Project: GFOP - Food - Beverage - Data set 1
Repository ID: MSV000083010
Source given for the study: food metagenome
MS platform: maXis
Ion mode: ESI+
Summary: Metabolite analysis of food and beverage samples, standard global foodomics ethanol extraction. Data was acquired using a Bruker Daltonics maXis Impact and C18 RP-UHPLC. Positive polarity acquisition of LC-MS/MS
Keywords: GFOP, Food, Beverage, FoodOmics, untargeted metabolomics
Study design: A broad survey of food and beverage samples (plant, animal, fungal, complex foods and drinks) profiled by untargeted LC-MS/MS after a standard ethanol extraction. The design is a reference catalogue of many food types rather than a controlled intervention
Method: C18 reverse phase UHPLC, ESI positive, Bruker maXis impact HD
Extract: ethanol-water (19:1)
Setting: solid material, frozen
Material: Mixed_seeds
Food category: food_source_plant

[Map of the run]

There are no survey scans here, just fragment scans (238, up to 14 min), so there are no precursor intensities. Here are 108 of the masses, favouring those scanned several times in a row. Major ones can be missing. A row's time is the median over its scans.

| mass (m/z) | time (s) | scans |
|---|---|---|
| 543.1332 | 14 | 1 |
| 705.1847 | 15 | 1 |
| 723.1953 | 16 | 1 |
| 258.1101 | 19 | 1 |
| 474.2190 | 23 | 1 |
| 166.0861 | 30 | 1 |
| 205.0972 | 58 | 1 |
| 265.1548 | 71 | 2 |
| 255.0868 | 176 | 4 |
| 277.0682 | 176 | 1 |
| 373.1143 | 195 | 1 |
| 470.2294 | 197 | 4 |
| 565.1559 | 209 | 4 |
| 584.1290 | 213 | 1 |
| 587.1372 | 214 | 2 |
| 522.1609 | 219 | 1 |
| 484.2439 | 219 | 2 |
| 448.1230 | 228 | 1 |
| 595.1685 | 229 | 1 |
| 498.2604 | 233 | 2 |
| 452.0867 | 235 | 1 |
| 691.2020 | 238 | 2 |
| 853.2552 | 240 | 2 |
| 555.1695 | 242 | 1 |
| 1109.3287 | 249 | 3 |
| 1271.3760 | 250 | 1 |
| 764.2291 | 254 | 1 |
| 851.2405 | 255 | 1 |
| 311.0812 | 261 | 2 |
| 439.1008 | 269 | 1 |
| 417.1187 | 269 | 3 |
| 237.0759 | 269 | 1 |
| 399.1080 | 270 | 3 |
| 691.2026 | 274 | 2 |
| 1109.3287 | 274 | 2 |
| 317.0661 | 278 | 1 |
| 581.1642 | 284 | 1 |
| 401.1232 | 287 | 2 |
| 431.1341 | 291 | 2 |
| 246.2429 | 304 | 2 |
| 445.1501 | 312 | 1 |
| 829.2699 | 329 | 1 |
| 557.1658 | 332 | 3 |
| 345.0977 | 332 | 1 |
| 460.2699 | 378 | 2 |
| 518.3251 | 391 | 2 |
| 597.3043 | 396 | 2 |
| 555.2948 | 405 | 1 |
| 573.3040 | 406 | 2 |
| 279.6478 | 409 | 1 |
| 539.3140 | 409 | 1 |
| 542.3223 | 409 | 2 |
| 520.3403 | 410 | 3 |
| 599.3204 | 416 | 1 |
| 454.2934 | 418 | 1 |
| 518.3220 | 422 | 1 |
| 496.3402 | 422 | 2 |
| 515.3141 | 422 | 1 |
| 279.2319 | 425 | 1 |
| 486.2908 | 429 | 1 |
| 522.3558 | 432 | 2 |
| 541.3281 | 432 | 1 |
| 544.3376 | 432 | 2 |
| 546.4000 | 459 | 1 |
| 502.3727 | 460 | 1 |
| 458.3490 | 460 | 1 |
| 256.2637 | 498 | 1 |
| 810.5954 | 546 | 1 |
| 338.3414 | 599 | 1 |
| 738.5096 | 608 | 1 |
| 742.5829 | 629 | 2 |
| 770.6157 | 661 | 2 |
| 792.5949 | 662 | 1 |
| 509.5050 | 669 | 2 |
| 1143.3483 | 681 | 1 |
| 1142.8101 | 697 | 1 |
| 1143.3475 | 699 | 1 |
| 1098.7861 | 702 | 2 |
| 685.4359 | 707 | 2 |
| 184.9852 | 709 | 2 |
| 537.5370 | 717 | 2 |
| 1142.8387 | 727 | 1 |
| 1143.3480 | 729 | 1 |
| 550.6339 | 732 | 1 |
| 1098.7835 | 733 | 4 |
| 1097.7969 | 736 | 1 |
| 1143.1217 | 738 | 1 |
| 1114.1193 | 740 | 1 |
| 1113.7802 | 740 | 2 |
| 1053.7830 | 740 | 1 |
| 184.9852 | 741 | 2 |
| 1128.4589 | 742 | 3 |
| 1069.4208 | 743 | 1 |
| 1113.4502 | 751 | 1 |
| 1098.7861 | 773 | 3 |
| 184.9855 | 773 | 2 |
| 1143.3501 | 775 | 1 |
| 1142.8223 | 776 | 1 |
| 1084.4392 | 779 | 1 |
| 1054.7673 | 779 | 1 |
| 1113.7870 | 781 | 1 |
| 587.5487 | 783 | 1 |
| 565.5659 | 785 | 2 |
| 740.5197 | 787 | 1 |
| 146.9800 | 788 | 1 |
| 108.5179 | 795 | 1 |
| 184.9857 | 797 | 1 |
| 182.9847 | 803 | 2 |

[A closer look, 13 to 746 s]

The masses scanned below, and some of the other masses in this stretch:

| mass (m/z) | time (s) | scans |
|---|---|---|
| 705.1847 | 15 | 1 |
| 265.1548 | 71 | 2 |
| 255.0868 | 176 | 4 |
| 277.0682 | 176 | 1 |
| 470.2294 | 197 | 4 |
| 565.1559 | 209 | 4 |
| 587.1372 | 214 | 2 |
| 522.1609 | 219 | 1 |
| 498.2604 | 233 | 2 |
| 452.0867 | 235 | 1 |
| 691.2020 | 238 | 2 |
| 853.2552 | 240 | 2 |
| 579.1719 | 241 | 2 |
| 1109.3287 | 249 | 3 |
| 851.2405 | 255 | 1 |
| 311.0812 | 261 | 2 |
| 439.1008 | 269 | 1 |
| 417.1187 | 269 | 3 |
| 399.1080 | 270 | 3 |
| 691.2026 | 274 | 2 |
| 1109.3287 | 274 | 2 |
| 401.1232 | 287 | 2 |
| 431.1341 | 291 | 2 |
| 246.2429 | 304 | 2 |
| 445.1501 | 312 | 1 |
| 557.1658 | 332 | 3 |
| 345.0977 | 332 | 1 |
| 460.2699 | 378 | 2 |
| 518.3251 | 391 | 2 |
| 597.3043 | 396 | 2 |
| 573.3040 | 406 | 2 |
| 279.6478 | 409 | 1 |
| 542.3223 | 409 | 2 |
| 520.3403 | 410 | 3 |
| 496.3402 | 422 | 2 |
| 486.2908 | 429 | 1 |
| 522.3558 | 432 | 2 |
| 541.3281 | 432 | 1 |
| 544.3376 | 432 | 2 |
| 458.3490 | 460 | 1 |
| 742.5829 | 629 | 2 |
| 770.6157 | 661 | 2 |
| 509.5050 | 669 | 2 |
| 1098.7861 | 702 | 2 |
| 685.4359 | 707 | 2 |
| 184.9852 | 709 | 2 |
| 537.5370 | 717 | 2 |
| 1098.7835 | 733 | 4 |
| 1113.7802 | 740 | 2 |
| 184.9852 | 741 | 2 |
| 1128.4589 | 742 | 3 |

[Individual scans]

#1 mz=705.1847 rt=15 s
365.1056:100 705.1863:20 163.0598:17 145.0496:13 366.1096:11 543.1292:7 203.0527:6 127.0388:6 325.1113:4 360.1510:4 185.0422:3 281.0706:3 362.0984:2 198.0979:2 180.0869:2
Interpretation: C27H38NaO20+; most likely C27H38O20 as [M+Na]+. No structure assigned. This scan alone may not settle the call.
Fragment ions: 127.0388 = C6H7O3+; 145.0496 = C6H9O4+; 163.0598 = C6H11O5+; 203.0527 = C6H12NaO6+; 365.1056 = C12H22NaO11+; 705.1863 = C27H38NaO20+ (precursor)

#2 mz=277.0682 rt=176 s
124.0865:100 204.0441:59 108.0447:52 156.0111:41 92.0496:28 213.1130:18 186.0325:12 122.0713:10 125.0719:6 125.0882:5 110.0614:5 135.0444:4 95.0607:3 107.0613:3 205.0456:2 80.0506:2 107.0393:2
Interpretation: Composition C12H14NaO6+; not identified further. This ion alone may not settle the call. Some main peaks are unassigned, so the spectrum may be mixed.

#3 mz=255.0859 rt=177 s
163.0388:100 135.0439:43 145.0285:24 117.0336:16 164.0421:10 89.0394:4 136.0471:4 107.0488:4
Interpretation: Tentatively O=C(C=Cc1ccc(O)c(O)c1)OCC(O)CO (C12H14O6, [M+H]+). Likely class: Cinnamic acids and derivatives.
Fragment ions: 89.0394 = C7H5+; 117.0336 = C8H5O+; 135.0439 = C8H7O2+; 145.0285 = C9H5O2+; 163.0388 = C9H7O3+
Chance of each structure for C12H14O6 [M+H]+: O=C(C=Cc1ccc(O)c(O)c1)OCC(O)CO 60%; O=C(C=Cc1ccc(O)c(O)c1)OC(CO)CO 13%; something else 27%

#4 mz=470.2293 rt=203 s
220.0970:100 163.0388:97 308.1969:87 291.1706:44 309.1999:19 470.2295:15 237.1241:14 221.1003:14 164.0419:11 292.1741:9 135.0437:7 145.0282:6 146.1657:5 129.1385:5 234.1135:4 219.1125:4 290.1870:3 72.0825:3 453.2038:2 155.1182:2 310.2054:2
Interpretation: [M+H]+ of C25H31N3O6; a weak lead is NCCCN(CCCCNC(=O)C=Cc1ccc(O)c(O)c1)C(=O)C=Cc1ccc(O)c(O)c1 or something close to it.
Fragment ions: 129.1385 = C7H17N2+; 135.0437 = C8H7O2+; 145.0282 = C9H5O2+; 146.1657 = C7H20N3+; 163.0388 = C9H7O3+; 220.0970 = C12H14NO3+; 234.1135 = C13H16NO3+; 237.1241 = C12H17N2O3+; 291.1706 = C16H23N2O3+; 308.1969 = C16H26N3O3+; 470.2295 = C25H32N3O6+ (precursor)

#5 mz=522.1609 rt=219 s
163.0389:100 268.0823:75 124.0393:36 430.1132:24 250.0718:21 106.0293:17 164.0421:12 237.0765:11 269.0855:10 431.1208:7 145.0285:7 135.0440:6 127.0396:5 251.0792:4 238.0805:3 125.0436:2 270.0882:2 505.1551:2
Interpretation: Tentative composition C24H28NO12+.
Fragment ions: 127.0396 = C6H7O3+; 135.0440 = C8H7O2+; 145.0285 = C9H5O2+; 163.0389 = C9H7O3+; 237.0765 = C12H13O5+; 250.0718 = C12H12NO5+; 268.0823 = C12H14NO6+; 430.1132 = C21H20NO9+

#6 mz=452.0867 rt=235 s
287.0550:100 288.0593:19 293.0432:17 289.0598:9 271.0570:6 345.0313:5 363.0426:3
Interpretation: Formula candidates: C21H20NNaO7P+, score 0.13. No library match.

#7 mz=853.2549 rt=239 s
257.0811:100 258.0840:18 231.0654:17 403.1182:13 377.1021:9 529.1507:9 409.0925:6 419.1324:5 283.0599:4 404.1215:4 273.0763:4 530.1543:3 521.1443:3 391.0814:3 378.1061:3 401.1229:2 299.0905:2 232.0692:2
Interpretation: C42H45O19+; most likely C42H44O19 as [M+H]+. No structure assigned. Likely class: Flavonoids.
Fragment ions: 231.0654 = C13H11O4+; 257.0811 = C15H13O4+; 283.0599 = C16H11O5+; 377.1021 = C22H17O6+; 403.1182 = C24H19O6+; 409.0925 = C22H17O8+; 419.1324 = C21H23O9+; 529.1507 = C30H25O9+

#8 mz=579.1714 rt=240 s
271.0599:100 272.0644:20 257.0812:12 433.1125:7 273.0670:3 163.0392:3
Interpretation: [M+H]+ of C27H30O14; a weak lead is Isorhoifolin, CC1OC(OCC2OC(Oc3cc(O)c4c(=O)cc(-c5ccc(O)cc5)oc4c3)C(O)C(O)C2O)C(O)C(O)C1O or something close to it.
Fragment ions: 257.0812 = C15H13O4+; 271.0599 = C15H11O5+; 433.1125 = C21H21O10+

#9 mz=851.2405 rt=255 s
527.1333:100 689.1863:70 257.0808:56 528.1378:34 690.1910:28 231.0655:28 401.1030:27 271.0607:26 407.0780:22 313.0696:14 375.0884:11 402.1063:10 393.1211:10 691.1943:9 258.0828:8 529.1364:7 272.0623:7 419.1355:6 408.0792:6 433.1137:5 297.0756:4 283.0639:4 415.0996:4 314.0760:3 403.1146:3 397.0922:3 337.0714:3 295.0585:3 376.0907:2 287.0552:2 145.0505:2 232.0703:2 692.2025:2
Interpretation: Precursor loses C6H10O5 to 689.1863, C12H20O10 to 527.1333. Formula: undetermined. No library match.

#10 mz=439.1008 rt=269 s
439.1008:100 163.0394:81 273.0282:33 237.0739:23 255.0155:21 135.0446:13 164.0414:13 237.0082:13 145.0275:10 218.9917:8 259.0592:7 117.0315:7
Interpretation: Tentative composition C21H20NaO9+.
Fragment ions: 117.0315 = C6H6NaO+; 135.0446 = C8H7O2+; 145.0275 = C9H5O2+; 163.0394 = C9H7O3+; 237.0739 = C10H14NaO5+; 259.0592 = C14H11O5+; 439.1008 = C21H20NaO9+ (precursor)
Chance of each structure for C21H20O9 [M+Na]+: O=C(C=Cc1ccc(O)c(O)c1)OCC(CO)OC(=O)C=Cc1ccc(O)c(O)c1 9%; O=C(C=Cc1ccc(O)c(O)c1)OCC(O)COC(=O)C=Cc1ccc(O)c(O)c1 4%; something else 87%

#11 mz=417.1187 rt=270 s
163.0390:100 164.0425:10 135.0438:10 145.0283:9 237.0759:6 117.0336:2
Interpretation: [M+H]+ of C21H20O9; a weak lead is O=C(C=Cc1ccc(O)c(O)c1)OCC(O)COC(=O)C=Cc1ccc(O)c(O)c1 or something close to it.
Fragment ions: 135.0438 = C8H7O2+; 145.0283 = C9H5O2+; 163.0390 = C9H7O3+; 237.0759 = C12H13O5+
Chance of each structure for C21H20O9 [M+H]+: O=C(C=Cc1ccc(O)c(O)c1)OCC(O)COC(=O)C=Cc1ccc(O)c(O)c1 31%; O=C(C=Cc1ccc(O)c(O)c1)OCC(CO)OC(=O)C=Cc1ccc(O)c(O)c1 14%; something else 55%

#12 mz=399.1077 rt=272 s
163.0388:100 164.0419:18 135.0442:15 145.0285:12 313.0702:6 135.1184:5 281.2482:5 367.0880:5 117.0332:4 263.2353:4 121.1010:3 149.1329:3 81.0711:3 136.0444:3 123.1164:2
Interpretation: Tentative composition C21H19O8+.
Fragment ions: 117.0332 = C8H5O+; 135.0442 = C8H7O2+; 145.0285 = C9H5O2+; 163.0388 = C9H7O3+; 313.0702 = C17H13O6+
Chance of each structure for C21H20O9 [M+H-H2O]+: O=C(C=Cc1ccc(O)c(O)c1)OCC(O)COC(=O)C=Cc1ccc(O)c(O)c1 22%; something else 78%

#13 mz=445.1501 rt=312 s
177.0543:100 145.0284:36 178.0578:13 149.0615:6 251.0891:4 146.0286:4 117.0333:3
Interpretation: Tentatively Diferuloyl glycerol, COc1cc(C=CC(=O)OCC(O)COC(=O)C=Cc2ccc(O)c(OC)c2)ccc1O (C23H24O9, [M+H]+). Likely class: Cinnamic acids and derivatives.
Fragment ions: 145.0284 = C9H5O2+; 177.0543 = C10H9O3+
Chance of each structure for C23H24O9 [M+H]+: Diferuloyl glycerol, COc1cc(C=CC(=O)OCC(O)COC(=O)C=Cc2ccc(O)c(OC)c2)ccc1O 61%; 1,2-diferuloyl-glycerol, COc1cc(C=CC(=O)OCC(CO)OC(=O)C=Cc2ccc(O)c(OC)c2)ccc1O 26%; something else 13%

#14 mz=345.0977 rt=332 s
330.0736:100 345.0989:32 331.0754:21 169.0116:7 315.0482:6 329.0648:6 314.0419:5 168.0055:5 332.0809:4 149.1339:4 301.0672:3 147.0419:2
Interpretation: [M+H]+ of C18H16O7; a weak lead is Cirsilineol, COc1cc(-c2cc(=O)c3c(O)c(OC)c(OC)cc3o2)ccc1O or something close to it. This scan alone may not settle the call.
Fragment ions: 329.0648 = C17H13O7+; 330.0736 = C17H14O7+•; 345.0989 = C18H17O7+ (precursor)
Chance of each structure for C18H16O7 [M+H]+: Cirsilineol, COc1cc(-c2cc(=O)c3c(O)c(OC)c(OC)cc3o2)ccc1O 36%; Eupatorin, COc1ccc(-c2cc(=O)c3c(O)c(OC)c(OC)cc3o2)cc1O 22%; something else 42%

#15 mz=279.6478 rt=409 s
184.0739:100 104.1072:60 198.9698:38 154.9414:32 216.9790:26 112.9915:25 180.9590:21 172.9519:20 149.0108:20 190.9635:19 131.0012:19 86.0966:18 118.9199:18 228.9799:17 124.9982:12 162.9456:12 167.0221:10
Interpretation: Formula: undetermined. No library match.

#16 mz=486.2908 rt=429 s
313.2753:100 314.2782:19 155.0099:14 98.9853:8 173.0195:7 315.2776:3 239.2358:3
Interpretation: Tentative composition C22H46O9P+. What was isolated is the M+1 isotope of that ion.

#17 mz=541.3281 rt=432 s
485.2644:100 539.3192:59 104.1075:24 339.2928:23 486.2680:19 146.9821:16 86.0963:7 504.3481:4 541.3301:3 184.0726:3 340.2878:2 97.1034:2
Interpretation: Precursor loses C4H8 to 485.2644. Small ions: 104.1075 C5H14NO+, 86.0963 C5H12N+. Formula: undetermined. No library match.

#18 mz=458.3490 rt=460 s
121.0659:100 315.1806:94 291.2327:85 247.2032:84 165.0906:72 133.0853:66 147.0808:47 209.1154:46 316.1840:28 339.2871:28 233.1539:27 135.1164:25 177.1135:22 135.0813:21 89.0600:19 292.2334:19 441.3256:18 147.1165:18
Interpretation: Tentative composition C25H48NO6+. This scan alone may not settle the call.

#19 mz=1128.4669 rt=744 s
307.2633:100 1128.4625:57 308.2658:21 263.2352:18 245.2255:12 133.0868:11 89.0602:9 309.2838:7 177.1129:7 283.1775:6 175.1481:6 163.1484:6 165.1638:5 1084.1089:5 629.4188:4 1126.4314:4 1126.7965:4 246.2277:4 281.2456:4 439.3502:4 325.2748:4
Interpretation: Small ions: 163.1484 C12H19+, 89.0602 C4H9O2+. Formula: undetermined. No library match.

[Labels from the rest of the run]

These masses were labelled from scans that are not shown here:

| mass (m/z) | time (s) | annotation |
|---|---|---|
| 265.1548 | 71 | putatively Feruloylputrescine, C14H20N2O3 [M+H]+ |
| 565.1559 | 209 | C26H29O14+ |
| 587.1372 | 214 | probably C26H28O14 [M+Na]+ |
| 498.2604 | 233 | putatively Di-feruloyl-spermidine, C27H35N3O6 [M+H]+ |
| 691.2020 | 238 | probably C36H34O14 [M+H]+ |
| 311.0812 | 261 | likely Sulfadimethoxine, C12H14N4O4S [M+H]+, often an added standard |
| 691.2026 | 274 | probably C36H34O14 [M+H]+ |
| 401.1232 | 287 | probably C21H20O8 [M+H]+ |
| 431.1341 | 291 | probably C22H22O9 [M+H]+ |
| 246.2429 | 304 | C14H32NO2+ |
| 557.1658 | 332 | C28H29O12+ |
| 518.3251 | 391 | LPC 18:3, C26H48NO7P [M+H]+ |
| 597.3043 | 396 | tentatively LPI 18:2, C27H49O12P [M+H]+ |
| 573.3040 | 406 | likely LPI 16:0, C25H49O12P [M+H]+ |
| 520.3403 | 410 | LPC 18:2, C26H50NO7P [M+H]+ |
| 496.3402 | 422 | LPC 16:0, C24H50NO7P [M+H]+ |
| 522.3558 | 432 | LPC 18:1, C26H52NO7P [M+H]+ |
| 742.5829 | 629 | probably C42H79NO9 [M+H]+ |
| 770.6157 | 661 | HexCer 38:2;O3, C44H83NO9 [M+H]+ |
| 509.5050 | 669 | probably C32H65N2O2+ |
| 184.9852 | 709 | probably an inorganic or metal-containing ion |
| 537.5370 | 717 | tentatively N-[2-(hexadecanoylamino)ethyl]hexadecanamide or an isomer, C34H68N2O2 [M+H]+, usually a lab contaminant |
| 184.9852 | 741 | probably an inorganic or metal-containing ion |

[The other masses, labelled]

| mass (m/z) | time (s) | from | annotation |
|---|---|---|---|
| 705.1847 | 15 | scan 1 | probably C27H38O20 [M+Na]+ |
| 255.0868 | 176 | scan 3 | tentatively O=C(C=Cc1ccc(O)c(O)c1)OCC(O)CO, C12H14O6 [M+H]+ |
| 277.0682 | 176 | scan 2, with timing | probably [M+Na]+ of the molecule that gives 255.0868 (tentatively O=C(C=Cc1ccc(O)c(O)c1)OCC(O)CO) |
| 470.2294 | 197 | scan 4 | tentatively NCCCN(CCCCNC(=O)C=Cc1ccc(O)c(O)c1)C(=O)C=Cc1ccc(O)c(O)c1 or an isomer, C25H31N3O6 [M+H]+ |
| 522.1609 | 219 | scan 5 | tentatively C24H28NO12+ |
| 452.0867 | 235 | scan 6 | unknown |
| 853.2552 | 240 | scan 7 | probably C42H44O19 [M+H]+ |
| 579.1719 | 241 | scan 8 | tentatively Isorhoifolin or an isomer, C27H30O14 [M+H]+ |
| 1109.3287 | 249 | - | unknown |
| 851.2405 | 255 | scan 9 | unknown |
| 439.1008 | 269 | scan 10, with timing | probably [M+Na]+ of the molecule that gives 417.1187 (C21H20O9) |
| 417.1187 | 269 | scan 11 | tentatively O=C(C=Cc1ccc(O)c(O)c1)OCC(O)COC(=O)C=Cc1ccc(O)c(O)c1 or an isomer, C21H20O9 [M+H]+ |
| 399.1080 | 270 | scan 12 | tentatively C21H19O8+ |
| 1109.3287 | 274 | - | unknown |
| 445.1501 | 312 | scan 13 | tentatively Diferuloyl glycerol, C23H24O9 [M+H]+ |
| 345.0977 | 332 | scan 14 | tentatively Cirsilineol or an isomer, C18H16O7 [M+H]+ |
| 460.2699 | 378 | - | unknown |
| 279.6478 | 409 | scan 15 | unknown |
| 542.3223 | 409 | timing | probably [M+Na]+ of the molecule that gives 520.3403 (LPC 18:2) |
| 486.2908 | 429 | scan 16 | perhaps an isotope peak of C22H46O9P+ |
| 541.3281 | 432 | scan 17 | unknown |
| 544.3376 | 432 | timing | probably [M+Na]+ of the molecule that gives 522.3558 (LPC 18:1) |
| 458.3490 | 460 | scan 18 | tentatively C25H48NO6+ |
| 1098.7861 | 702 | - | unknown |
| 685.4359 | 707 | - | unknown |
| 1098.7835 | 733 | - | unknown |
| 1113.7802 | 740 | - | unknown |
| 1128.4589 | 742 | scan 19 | unknown |

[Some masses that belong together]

- At 176 s, 2 masses probably come from one molecule, tentatively O=C(C=Cc1ccc(O)c(O)c1)OCC(O)CO (C12H14O6): 255.0868 [M+H]+ and 277.0682 [M+Na]+.
- At 269 s, 2 masses probably come from one molecule, tentatively O=C(C=Cc1ccc(O)c(O)c1)OCC(O)COC(=O)C=Cc1ccc(O)c(O)c1 or an isomer (C21H20O9): 417.1187 [M+H]+ and 439.1008 [M+Na]+.
- At 410 s, 2 masses probably come from one molecule, LPC 18:2 (C26H50NO7P): 520.3403 [M+H]+ and 542.3223 [M+Na]+.
- At 432 s, 2 masses probably come from one molecule, LPC 18:1 (C26H52NO7P): 522.3558 [M+H]+ and 544.3376 [M+Na]+.